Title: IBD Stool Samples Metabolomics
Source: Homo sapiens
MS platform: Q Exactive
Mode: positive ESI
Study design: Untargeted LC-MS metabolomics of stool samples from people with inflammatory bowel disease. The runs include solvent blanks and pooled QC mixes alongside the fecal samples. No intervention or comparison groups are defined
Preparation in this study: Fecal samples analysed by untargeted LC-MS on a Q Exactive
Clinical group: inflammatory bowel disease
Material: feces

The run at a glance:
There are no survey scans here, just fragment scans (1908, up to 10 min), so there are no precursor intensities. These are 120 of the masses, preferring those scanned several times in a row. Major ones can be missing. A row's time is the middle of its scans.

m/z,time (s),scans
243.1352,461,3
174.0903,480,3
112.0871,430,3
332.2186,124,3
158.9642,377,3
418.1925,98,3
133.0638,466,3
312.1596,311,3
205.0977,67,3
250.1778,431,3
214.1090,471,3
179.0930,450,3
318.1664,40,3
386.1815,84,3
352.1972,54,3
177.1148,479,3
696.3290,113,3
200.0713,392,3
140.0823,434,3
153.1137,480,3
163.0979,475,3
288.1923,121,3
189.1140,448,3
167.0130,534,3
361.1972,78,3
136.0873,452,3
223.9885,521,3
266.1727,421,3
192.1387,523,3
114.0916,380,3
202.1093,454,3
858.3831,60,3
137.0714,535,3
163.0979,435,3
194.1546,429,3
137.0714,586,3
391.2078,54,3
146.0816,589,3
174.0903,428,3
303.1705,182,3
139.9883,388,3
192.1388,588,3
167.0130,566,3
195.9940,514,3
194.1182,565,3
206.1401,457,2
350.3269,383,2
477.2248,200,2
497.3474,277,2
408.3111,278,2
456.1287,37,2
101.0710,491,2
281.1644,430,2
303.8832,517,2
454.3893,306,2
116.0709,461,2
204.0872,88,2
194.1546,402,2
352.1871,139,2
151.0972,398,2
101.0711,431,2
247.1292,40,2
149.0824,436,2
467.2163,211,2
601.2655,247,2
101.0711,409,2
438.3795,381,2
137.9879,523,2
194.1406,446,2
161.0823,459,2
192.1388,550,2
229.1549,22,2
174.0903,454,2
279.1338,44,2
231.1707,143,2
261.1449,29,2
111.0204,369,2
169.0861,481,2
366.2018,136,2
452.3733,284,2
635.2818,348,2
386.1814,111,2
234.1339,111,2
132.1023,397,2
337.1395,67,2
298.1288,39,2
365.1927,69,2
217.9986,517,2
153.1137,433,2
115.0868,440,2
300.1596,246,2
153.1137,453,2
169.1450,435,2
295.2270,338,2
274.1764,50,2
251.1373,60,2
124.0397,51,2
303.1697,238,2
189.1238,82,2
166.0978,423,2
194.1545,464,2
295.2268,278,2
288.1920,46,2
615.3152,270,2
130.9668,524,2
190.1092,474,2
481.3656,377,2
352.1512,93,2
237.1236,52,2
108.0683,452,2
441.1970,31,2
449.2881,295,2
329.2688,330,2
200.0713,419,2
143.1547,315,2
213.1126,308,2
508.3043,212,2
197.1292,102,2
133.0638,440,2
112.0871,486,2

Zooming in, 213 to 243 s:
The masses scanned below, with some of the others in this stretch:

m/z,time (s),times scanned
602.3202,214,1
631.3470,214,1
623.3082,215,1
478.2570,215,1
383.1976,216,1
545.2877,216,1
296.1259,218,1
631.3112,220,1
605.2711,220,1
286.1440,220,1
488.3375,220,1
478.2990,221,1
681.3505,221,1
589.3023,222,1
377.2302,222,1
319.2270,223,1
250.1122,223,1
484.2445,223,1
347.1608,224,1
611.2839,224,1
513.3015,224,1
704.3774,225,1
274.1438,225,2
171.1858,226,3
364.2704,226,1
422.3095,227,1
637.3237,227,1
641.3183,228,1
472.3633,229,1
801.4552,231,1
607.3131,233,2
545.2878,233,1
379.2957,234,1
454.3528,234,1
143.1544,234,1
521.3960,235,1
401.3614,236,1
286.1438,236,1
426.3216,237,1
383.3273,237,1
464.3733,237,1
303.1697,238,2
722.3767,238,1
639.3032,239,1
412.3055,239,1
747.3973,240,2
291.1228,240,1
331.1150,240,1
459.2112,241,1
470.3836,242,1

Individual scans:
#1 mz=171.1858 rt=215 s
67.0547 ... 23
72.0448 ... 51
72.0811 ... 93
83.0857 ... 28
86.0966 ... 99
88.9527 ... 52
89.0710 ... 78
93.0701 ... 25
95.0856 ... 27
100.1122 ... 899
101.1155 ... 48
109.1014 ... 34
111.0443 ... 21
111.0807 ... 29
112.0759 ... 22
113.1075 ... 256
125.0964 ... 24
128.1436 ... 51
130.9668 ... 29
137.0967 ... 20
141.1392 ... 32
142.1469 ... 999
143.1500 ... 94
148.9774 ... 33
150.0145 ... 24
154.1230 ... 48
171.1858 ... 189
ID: C10H23N2+; most likely C10H22N2 as [M+H]+. No structure assigned. Confidence 0.87.
Annotated peaks: 72.0811 = C4H10N+ (loss of C6H13N); 86.0966 = C5H12N+ (loss of C5H11N); 100.1122 = C6H14N+ (loss of C4H9N); 113.1075 = C6H13N2+ (loss of C4H10); 128.1436 = C8H18N+ (loss of C2H5N); 171.1858 = precursor
Ranked candidates for C10H22N2 [M+H]+: N,N,N',N'-tetraethylethene-1,2-diamine, CCN(C=CN(CC)CC)CC 17%; other 83%

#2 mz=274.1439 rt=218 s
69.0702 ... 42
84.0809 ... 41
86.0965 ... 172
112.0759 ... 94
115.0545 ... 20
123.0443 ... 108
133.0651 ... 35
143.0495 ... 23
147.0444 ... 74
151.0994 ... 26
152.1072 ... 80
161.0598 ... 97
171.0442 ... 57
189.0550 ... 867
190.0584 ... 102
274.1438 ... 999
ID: Ion formula C16H20NO3+; adduct and structure open. Confidence 1.00. Class: Piperidines.
Annotated peaks: 69.0702 = C5H9+; 84.0809 = C5H10N+; 86.0965 = C5H12N+; 112.0759 = C6H10NO+; 123.0443 = C7H7O2+; 147.0444 = C9H7O2+; 152.1072 = C9H14NO+; 161.0598 = C10H9O2+; 171.0442 = C11H7O2+; 189.0550 = C11H9O3+ (loss of C5H11N); 274.1438 = precursor

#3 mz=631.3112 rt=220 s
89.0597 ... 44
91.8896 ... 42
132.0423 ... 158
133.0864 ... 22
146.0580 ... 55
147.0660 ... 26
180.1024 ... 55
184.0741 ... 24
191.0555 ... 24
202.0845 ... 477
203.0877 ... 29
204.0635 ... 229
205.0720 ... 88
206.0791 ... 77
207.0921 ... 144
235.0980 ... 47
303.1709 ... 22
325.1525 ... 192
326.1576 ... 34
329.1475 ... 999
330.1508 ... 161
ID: Best ion formula, uncertain: C33H44N4NaO7+. Confidence 0.51.
Annotated peaks: 132.0423 = C6H7NNaO+; 146.0580 = C7H9NNaO+; 180.1024 = C10H14NO2+; 202.0845 = C10H13NNaO2+; 204.0635 = C9H11NNaO3+; 206.0791 = C9H13NNaO3+; 207.0921 = C14H11N2+; 235.0980 = C14H11N4+; 325.1525 = C17H22N2NaO3+; 329.1475 = C16H22N2NaO4+
Ranked candidates for C33H44N4O7 [M+Na]+: CCC1=C(C)C(Cc2[nH]c(Cc3[nH]c(CC4NC(=O)C(C)=C4CCO)c(C)c3CCC(=O)O)c(CCC(=O)O)c2C)NC1=O 25%; other 75%

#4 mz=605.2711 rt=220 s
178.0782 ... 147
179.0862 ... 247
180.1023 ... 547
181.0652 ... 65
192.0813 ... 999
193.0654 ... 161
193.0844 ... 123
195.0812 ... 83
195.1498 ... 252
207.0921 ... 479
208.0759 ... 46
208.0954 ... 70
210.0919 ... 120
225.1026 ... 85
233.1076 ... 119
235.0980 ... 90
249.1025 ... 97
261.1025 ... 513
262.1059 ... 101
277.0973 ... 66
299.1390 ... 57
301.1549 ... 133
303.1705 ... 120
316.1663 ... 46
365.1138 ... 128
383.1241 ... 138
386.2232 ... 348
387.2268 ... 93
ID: Tentatively CCCCC1=NC2(CCCC2)C(=O)N1Cc1ccc(-c2ccccc2-c2nnn(C3OC(C(=O)O)C(O)C(O)C3O)n2)cc1 (C31H36N6O7, [M+H]+). Confidence 0.66.
Annotated peaks: 178.0782 = C14H10+•; 179.0862 = C14H11+; 180.1023 = C10H14NO2+; 181.0652 = C13H9O+; 192.0813 = C14H10N+; 193.0654 = C14H9O+; 195.0812 = C14H11O+; 195.1498 = C11H19N2O+; 207.0921 = C14H11N2+; 208.0759 = C14H10NO+; 210.0919 = C14H12NO+; 225.1026 = C14H13N2O+; 233.1076 = C16H13N2+; 235.0980 = C14H11N4+; 249.1025 = C16H13N2O+; 261.1025 = C17H13N2O+; 277.0973 = C17H13N2O2+; 299.1390 = C17H19N2O3+; 301.1549 = C17H21N2O3+; 303.1705 = C17H23N2O3+; 316.1663 = C17H22N3O3+; 365.1138 = C20H17N2O5+; 383.1241 = C20H19N2O6+; 386.2232 = C25H28N3O+
Ranked candidates for C31H36N6O7 [M+H]+: CCCCC1=NC2(CCCC2)C(=O)N1Cc1ccc(-c2ccccc2-c2nnn(C3OC(C(=O)O)C(O)C(O)C3O)n2)cc1 66%; other 34%

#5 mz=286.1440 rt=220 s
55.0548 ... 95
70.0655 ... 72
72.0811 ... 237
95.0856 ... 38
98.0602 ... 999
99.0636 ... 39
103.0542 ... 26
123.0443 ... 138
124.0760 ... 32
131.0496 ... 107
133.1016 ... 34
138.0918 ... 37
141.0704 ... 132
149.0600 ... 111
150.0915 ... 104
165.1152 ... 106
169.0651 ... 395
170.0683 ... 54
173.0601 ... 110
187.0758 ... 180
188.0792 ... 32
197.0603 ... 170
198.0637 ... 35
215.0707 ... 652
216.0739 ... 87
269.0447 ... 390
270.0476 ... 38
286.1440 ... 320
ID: C17H20NO3+; most likely C17H19NO3 as [M+H]+. No structure assigned. Confidence 0.96.
Annotated peaks: 55.0548 = C4H7+; 70.0655 = C4H8N+; 72.0811 = C4H10N+; 98.0602 = C5H8NO+; 123.0443 = C7H7O2+; 131.0496 = C9H7O+; 141.0704 = C11H9+; 149.0600 = C9H9O2+; 150.0915 = C9H12NO+; 165.1152 = C10H15NO+•; 169.0651 = C12H9O+; 173.0601 = C11H9O2+; 187.0758 = C12H11O2+ (loss of C5H9NO); 197.0603 = C13H9O2+ (loss of C4H11NO); 215.0707 = C13H11O3+ (loss of C4H9N); 286.1440 = precursor
Ranked candidates for C17H19NO3 [M+H]+: O=C(C=CC=CC=Cc1ccc(O)c(O)c1)N1CCCC1 (in silico) 17%; other 83%

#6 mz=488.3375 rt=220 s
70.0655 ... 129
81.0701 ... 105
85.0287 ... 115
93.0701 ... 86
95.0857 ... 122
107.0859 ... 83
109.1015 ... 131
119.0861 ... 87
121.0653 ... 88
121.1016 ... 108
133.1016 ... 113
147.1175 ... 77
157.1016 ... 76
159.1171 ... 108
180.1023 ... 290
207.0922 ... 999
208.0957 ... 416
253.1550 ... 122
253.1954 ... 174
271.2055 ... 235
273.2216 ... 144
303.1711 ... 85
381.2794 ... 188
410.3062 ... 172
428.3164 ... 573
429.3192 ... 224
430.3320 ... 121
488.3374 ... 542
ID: Best ion formula, uncertain: C29H46NO5+. Confidence 0.76.
Annotated peaks: 70.0655 = C4H8N+; 81.0701 = C6H9+; 85.0287 = C4H5O2+; 93.0701 = C7H9+; 95.0857 = C7H11+; 107.0859 = C8H11+; 109.1015 = C8H13+; 119.0861 = C9H11+; 121.0653 = C8H9O+; 121.1016 = C9H13+; 133.1016 = C10H13+; 147.1175 = C11H15+; 157.1016 = C12H13+; 159.1171 = C12H15+; 180.1023 = C10H14NO2+; 253.1954 = C19H25+; 271.2055 = C19H27O+; 273.2216 = C19H29O+; 381.2794 = C26H37O2+; 410.3062 = C27H40NO2+ (loss of C2H6O3); 428.3164 = C27H42NO3+ (loss of C2H4O2); 430.3320 = C27H44NO3+ (loss of C2H2O2); 488.3374 = precursor
Ranked candidates for C29H42O5 [M+NH4]+: CC(=O)OC1CCC2(C)C(=CCC3C2CCC2(C)C3CC3OC4(CC(C)CO4)C(=O)C(C)C32)C1 7%; CC(=O)OC1CC2C(CCC3CC=CCC32C)C2CC3OC4(OCC(C)CC4=O)C(C)C3C12C 3%; other 90%

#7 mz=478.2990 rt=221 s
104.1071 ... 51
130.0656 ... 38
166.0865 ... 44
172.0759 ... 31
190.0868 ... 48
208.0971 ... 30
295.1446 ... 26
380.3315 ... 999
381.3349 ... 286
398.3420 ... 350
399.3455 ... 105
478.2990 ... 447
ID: Best ion formula, uncertain: C27H44NO4S+. Confidence 0.63. Class: Steroids and steroid derivatives.
Annotated peaks: 104.1071 = C5H14NO+; 166.0865 = C9H12NO2+; 190.0868 = C11H12NO2+; 380.3315 = C27H42N+ (loss of H2O4S); 398.3420 = C27H44NO+ (loss of SO3); 478.2990 = precursor

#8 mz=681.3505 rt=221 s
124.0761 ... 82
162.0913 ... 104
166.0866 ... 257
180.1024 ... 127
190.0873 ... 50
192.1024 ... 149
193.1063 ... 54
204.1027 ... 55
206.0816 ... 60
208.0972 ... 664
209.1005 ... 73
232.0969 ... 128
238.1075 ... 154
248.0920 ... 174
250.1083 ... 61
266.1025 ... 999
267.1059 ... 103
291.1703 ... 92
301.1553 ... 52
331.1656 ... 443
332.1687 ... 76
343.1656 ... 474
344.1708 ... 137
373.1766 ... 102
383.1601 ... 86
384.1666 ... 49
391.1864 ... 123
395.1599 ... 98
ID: By mass alone: 124.0761 C7H10NO+. Tentative formulas, best first: C36H49N4O9+ 0.08.

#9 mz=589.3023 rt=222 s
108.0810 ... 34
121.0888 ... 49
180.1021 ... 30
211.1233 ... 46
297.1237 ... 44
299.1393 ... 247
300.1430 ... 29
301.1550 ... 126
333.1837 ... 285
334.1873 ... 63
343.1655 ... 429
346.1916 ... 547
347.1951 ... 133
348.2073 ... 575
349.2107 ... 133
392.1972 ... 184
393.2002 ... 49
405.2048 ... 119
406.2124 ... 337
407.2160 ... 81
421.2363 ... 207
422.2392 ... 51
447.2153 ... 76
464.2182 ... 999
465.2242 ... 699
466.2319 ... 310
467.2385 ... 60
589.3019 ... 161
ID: C33H41N4O6+; most likely C33H40N4O6 as [M+H]+. No structure assigned. Confidence 0.85. Class: Tetrapyrroles and derivatives.
Annotated peaks: 211.1233 = C14H15N2+; 297.1237 = C17H17N2O3+; 299.1393 = C17H19N2O3+; 301.1550 = C17H21N2O3+; 333.1837 = C21H23N3O+•; 343.1655 = C19H23N2O4+; 346.1916 = C22H24N3O+; 348.2073 = C22H26N3O+; 392.1972 = C23H26N3O3+; 405.2048 = C24H27N3O3+•; 406.2124 = C24H28N3O3+; 421.2363 = C25H31N3O3+•; 464.2182 = C26H30N3O5+; 589.3019 = precursor
Ranked candidates for C33H40N4O6 [M+H]+: CC=C1C(=CC2=NC(=Cc3[nH]c(CC4NC(=O)C(CC)=C4C)c(C)c3CCC(=O)O)C(CCC(=O)O)=C2C)NC(=O)C1C (in silico) 13%; other 87%

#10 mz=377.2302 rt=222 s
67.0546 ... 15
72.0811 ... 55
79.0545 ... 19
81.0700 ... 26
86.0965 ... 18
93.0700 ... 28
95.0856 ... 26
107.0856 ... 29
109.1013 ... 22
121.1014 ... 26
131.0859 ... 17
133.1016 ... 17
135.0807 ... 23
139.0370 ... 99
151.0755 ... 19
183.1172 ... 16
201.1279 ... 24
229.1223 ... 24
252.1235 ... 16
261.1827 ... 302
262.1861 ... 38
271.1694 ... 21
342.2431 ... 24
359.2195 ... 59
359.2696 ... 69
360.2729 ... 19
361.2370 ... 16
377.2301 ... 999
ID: Best ion formula, uncertain: C20H34NaO5+. This scan alone may not settle the call. Confidence 0.89.
Annotated peaks: 67.0546 = C5H7+; 79.0545 = C6H7+; 81.0700 = C6H9+; 93.0700 = C7H9+; 95.0856 = C7H11+; 107.0856 = C8H11+; 109.1013 = C8H13+; 121.1014 = C9H13+; 131.0859 = C10H11+; 133.1016 = C10H13+; 135.0807 = C9H11O+; 139.0370 = C5H8NaO3+; 151.0755 = C9H11O2+; 183.1172 = C14H15+; 201.1279 = C14H17O+; 261.1827 = C15H26NaO2+; 271.1694 = C18H23O2+; 359.2195 = C20H32NaO4+ (loss of H2O); 377.2301 = precursor
Ranked candidates for C20H34O5 [M+Na]+: dinoprost, CCCCCC(O)C=CC1C(O)CC(O)C1CC=CCCCC(=O)O 9%; COC(=O)C(C)C1CCC(C)(CCC2=C(CO)CCCC2(C)C)OO1 3%; other 88%

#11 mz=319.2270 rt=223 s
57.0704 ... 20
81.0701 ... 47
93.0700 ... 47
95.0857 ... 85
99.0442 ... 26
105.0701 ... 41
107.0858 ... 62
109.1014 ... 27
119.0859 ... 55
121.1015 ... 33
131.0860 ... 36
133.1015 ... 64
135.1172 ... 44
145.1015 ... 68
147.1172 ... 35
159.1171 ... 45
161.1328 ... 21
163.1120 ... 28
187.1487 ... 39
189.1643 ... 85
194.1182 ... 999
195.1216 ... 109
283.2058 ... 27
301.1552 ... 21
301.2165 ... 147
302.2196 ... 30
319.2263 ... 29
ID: Ion formula C20H31O3+; adduct and structure open. Some main peaks are unassigned, so the spectrum may be mixed.

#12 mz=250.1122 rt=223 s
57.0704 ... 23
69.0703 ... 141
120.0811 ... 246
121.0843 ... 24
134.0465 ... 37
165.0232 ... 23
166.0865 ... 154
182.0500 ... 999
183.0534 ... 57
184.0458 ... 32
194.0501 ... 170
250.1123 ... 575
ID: Tentatively N-(3-methylbut-2-enyl)-2-methylsulfanyl-7H-purin-6-amine, CSc1nc(NCC=C(C)C)c2[nH]cnc2n1 (C11H15N5S, [M+H]+). Confidence 0.59.
Annotated peaks: 69.0703 = C5H9+; 120.0811 = C8H10N+; 182.0500 = C6H8N5S+ (loss of C5H8); 194.0501 = C7H8N5S+ (loss of C4H8); 250.1123 = precursor
Ranked candidates for C11H15N5S [M+H]+: N-(3-methylbut-2-enyl)-2-methylsulfanyl-7H-purin-6-amine, CSc1nc(NCC=C(C)C)c2[nH]cnc2n1 59%; other 41%

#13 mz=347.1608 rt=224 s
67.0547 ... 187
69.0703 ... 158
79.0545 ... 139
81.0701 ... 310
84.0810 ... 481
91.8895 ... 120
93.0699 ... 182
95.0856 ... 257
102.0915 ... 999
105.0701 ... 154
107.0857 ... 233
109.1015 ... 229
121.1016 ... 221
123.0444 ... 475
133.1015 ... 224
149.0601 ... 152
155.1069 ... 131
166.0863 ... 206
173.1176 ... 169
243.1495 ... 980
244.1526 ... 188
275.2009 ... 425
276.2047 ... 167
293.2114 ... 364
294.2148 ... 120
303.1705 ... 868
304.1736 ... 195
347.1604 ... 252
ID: Best ion formula, uncertain: C18H23N2O5+. Confidence 0.53.
Annotated peaks: 67.0547 = C5H7+; 69.0703 = C5H9+; 79.0545 = C6H7+; 81.0701 = C6H9+; 84.0810 = C5H10N+; 93.0699 = C7H9+; 95.0856 = C7H11+; 102.0915 = C5H12NO+; 105.0701 = C8H9+; 107.0857 = C8H11+; 109.1015 = C8H13+; 121.1016 = C9H13+; 123.0444 = C7H7O2+; 133.1015 = C10H13+; 149.0601 = C9H9O2+; 155.1069 = C9H15O2+; 166.0863 = C9H12NO2+; 173.1176 = C9H17O3+; 243.1495 = C15H19N2O+; 303.1705 = C17H23N2O3+ (loss of CO2); 347.1604 = precursor

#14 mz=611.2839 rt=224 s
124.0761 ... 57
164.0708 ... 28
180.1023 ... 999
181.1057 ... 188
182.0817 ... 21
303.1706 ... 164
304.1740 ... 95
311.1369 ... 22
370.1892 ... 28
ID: Elutes with scan 9, and the two masses fit one molecule, C33H40N4O6, as [M+H]+ there and [M+Na]+ here. The ion is then C33H40N4NaO6+.
Annotated peaks: 124.0761 = C7H10NO+; 180.1023 = C10H14NO2+; 303.1706 = C17H23N2O3+; 304.1740 = C12H27NNaO6+
Ranked candidates for C33H40N4O6 [M+Na]+: C=CC1=C(C)C(Cc2[nH]c(Cc3[nH]c(CC4NC(=O)C(C)=C4C=C)c(C)c3CCC(=O)O)c(CCC(=O)O)c2C)NC1=O 23%; other 77%

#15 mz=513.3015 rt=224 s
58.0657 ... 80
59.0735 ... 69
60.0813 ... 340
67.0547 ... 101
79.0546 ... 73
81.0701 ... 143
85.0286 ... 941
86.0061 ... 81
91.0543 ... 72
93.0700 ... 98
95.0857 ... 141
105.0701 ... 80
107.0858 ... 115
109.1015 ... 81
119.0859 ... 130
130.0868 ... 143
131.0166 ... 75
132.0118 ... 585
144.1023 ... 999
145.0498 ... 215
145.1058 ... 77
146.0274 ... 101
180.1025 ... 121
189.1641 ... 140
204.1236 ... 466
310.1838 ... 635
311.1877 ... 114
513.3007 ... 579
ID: By mass alone: 145.0498 C6H9O4+, 144.1023 C7H14NO2+, 130.0868 C6H12NO2+, 119.0859 C9H11+, 109.1015 C8H13+, 107.0858 C8H11+, 105.0701 C8H9+, 95.0857 C7H11+, 93.0700 C7H9+, 91.0543 C7H7+, 85.0286 C4H5O2+, 81.0701 C6H9+, 79.0546 C6H7+, 67.0547 C5H7+, 60.0813 C3H10N+, 58.0657 C3H8N+. Often a marker: 85.0286 (the acylcarnitine marker); isomers are possible.

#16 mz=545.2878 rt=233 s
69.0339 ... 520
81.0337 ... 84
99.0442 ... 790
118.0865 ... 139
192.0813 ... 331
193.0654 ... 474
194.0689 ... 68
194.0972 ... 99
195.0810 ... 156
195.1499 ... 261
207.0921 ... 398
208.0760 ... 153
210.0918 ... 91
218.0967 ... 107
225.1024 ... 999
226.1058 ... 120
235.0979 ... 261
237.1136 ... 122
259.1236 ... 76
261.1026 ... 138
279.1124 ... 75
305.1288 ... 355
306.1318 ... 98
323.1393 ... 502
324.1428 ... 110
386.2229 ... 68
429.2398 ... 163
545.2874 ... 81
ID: C30H37N6O4+; most likely C30H36N6O4 as [M+H]+. No structure assigned. Confidence 0.92.
Annotated peaks: 69.0339 = C4H5O+; 81.0337 = C5H5O+; 99.0442 = C5H7O2+; 118.0865 = C5H12NO2+; 192.0813 = C14H10N+; 193.0654 = C14H9O+; 194.0972 = C14H12N+; 195.0810 = C14H11O+; 195.1499 = C11H19N2O+; 207.0921 = C14H11N2+; 208.0760 = C14H10NO+; 210.0918 = C14H12NO+; 218.0967 = C16H12N+; 225.1024 = C14H13N2O+; 237.1136 = C14H13N4+; 259.1236 = C18H15N2+; 261.1026 = C17H13N2O+; 305.1288 = C19H17N2O2+; 323.1393 = C19H19N2O3+; 386.2229 = C25H28N3O+; 429.2398 = C25H29N6O+; 545.2874 = precursor

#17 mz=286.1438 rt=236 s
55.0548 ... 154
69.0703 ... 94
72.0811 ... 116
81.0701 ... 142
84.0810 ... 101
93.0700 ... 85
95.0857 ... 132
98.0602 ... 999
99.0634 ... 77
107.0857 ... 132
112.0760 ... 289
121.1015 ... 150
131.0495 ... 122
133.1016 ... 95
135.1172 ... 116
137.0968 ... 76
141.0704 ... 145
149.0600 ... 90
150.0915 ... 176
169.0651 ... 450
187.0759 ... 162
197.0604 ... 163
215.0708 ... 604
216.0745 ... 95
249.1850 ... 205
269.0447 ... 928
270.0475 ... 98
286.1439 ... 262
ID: C17H20NO3+; most likely C17H19NO3 as [M+H]+. No structure assigned. Confidence 0.79.
Annotated peaks: 55.0548 = C4H7+; 69.0703 = C5H9+; 72.0811 = C4H10N+; 81.0701 = C6H9+; 84.0810 = C5H10N+; 93.0700 = C7H9+; 95.0857 = C7H11+; 98.0602 = C5H8NO+; 107.0857 = C8H11+; 112.0760 = C6H10NO+; 121.1015 = C9H13+; 131.0495 = C9H7O+; 133.1016 = C10H13+; 135.1172 = C10H15+; 137.0968 = C9H13O+; 141.0704 = C11H9+; 149.0600 = C9H9O2+; 150.0915 = C9H12NO+; 169.0651 = C12H9O+; 187.0759 = C12H11O2+ (loss of C5H9NO); 197.0604 = C13H9O2+ (loss of C4H11NO); 215.0708 = C13H11O3+ (loss of C4H9N); 286.1439 = precursor

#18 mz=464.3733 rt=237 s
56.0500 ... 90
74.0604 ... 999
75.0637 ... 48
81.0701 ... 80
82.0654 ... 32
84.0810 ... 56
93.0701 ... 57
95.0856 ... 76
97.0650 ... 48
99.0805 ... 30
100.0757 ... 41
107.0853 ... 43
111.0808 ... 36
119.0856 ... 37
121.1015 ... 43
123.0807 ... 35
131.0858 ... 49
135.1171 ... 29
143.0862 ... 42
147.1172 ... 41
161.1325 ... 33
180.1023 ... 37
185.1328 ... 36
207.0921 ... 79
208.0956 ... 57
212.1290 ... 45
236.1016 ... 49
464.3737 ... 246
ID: Best ion formula, uncertain: C28H50NO4+. Confidence 0.80.
Annotated peaks: 56.0500 = C3H6N+; 74.0604 = C3H8NO+; 81.0701 = C6H9+; 84.0810 = C5H10N+; 93.0701 = C7H9+; 95.0856 = C7H11+; 97.0650 = C6H9O+; 100.0757 = C5H10NO+; 107.0853 = C8H11+; 121.1015 = C9H13+; 131.0858 = C10H11+; 143.0862 = C11H11+; 147.1172 = C11H15+; 212.1290 = C11H18NO3+; 464.3737 = precursor

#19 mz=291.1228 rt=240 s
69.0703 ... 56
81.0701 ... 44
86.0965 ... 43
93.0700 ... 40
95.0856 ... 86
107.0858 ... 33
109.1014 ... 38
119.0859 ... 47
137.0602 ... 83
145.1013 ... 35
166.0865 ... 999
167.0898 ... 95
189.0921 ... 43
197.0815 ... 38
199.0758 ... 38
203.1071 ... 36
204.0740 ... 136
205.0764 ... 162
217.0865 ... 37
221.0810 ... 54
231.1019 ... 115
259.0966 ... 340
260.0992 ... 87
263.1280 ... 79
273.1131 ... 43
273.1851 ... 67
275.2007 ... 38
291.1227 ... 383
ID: Best ion formula, uncertain: C16H19O5+. Some main peaks are unassigned, so the spectrum may be mixed.

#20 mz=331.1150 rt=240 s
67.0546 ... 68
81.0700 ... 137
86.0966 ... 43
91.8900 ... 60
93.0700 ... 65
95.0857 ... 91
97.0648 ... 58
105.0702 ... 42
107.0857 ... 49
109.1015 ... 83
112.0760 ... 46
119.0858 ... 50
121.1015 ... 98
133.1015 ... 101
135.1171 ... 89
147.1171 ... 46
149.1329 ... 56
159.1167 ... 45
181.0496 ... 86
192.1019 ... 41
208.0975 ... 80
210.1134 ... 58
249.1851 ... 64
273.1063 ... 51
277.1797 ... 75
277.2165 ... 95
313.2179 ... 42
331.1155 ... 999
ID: By mass alone: 159.1167 C12H15+, 149.1329 C11H17+, 147.1171 C11H15+, 135.1171 C10H15+, 133.1015 C10H13+, 121.1015 C9H13+, 119.0858 C9H11+, 112.0760 C6H10NO+, 109.1015 C8H13+, 107.0857 C8H11+, 105.0702 C8H9+, 97.0648 C6H9O+, 95.0857 C7H11+, 93.0700 C7H9+, 86.0966 C5H12N+, 81.0700 C6H9+, 67.0546 C5H7+. Often a marker: 86.0966 (leucine or isoleucine immonium); isomers are possible. Tentative formulas, best first: C14H23N2O3S2+ 0.09.

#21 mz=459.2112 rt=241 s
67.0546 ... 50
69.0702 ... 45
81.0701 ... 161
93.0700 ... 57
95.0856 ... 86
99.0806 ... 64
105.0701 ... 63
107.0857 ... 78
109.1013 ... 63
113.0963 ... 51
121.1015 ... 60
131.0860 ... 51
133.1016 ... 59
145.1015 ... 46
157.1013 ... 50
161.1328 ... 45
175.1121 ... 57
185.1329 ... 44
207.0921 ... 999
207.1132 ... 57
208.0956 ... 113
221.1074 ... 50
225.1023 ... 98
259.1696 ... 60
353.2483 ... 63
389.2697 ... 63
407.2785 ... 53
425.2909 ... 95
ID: By mass alone: 157.1013 C12H13+, 133.1016 C10H13+, 131.0860 C10H11+, 121.1015 C9H13+, 113.0963 C7H13O+, 109.1013 C8H13+, 107.0857 C8H11+, 105.0701 C8H9+, 99.0806 C6H11O+, 95.0856 C7H11+, 93.0700 C7H9+, 81.0701 C6H9+.

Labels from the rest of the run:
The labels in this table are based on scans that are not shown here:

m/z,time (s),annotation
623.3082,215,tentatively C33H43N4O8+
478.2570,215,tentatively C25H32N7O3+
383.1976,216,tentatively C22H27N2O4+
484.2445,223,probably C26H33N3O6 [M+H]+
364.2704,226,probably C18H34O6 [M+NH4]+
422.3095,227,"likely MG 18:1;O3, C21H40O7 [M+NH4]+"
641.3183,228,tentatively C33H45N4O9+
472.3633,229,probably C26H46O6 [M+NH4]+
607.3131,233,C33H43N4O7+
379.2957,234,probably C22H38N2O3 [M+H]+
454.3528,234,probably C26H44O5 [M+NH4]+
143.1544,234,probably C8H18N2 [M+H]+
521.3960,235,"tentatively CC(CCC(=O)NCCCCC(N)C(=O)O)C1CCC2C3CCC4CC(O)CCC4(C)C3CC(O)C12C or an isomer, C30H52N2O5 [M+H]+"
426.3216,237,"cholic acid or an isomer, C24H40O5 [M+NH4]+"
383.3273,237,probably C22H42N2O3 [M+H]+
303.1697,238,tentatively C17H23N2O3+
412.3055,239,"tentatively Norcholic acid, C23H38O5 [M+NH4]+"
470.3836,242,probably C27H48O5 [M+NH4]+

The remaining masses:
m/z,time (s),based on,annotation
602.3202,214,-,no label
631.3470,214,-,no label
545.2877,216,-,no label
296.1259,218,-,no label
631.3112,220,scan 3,tentatively C33H44N4NaO7+
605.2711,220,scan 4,"tentatively CCCCC1=NC2(CCCC2)C(=O)N1Cc1ccc(-c2ccccc2-c2nnn(C3OC(C(=O)O)C(O)C(O)C3O)n2)cc1, C31H36N6O7 [M+H]+"
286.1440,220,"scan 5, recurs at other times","probably C17H19NO3 [M+H]+ (perhaps background, or a peak's tail)"
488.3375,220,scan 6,tentatively C29H46NO5+
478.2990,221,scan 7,tentatively C27H44NO4S+
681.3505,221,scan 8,no label
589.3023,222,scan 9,probably C33H40N4O6 [M+H]+
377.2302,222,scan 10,tentatively C20H34NaO5+
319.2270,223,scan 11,probably C20H31O3+ (the spectrum may be mixed)
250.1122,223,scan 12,"tentatively N-(3-methylbut-2-enyl)-2-methylsulfanyl-7H-purin-6-amine, C11H15N5S [M+H]+"
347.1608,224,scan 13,tentatively C18H23N2O5+
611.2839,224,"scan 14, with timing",probably [M+Na]+ of the molecule that gives 589.3023 (C33H40N4O6)
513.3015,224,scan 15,no label
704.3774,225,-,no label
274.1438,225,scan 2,C16H20NO3+
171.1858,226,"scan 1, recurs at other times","probably C10H22N2 [M+H]+ (perhaps background, or a peak's tail)"
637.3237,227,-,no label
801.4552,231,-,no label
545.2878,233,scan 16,probably C30H36N6O4 [M+H]+
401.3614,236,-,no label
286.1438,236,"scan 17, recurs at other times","probably C17H19NO3 [M+H]+ (perhaps background, or a peak's tail)"
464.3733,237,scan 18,tentatively C28H50NO4+
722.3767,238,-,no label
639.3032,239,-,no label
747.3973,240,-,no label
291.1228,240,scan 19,tentatively C16H19O5+ (the spectrum may be mixed)
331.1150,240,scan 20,no label
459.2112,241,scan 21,no label

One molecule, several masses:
- At 222 s, 2 masses probably come from one molecule, C33H40N4O6: 589.3023 [M+H]+ and 611.2839 [M+Na]+.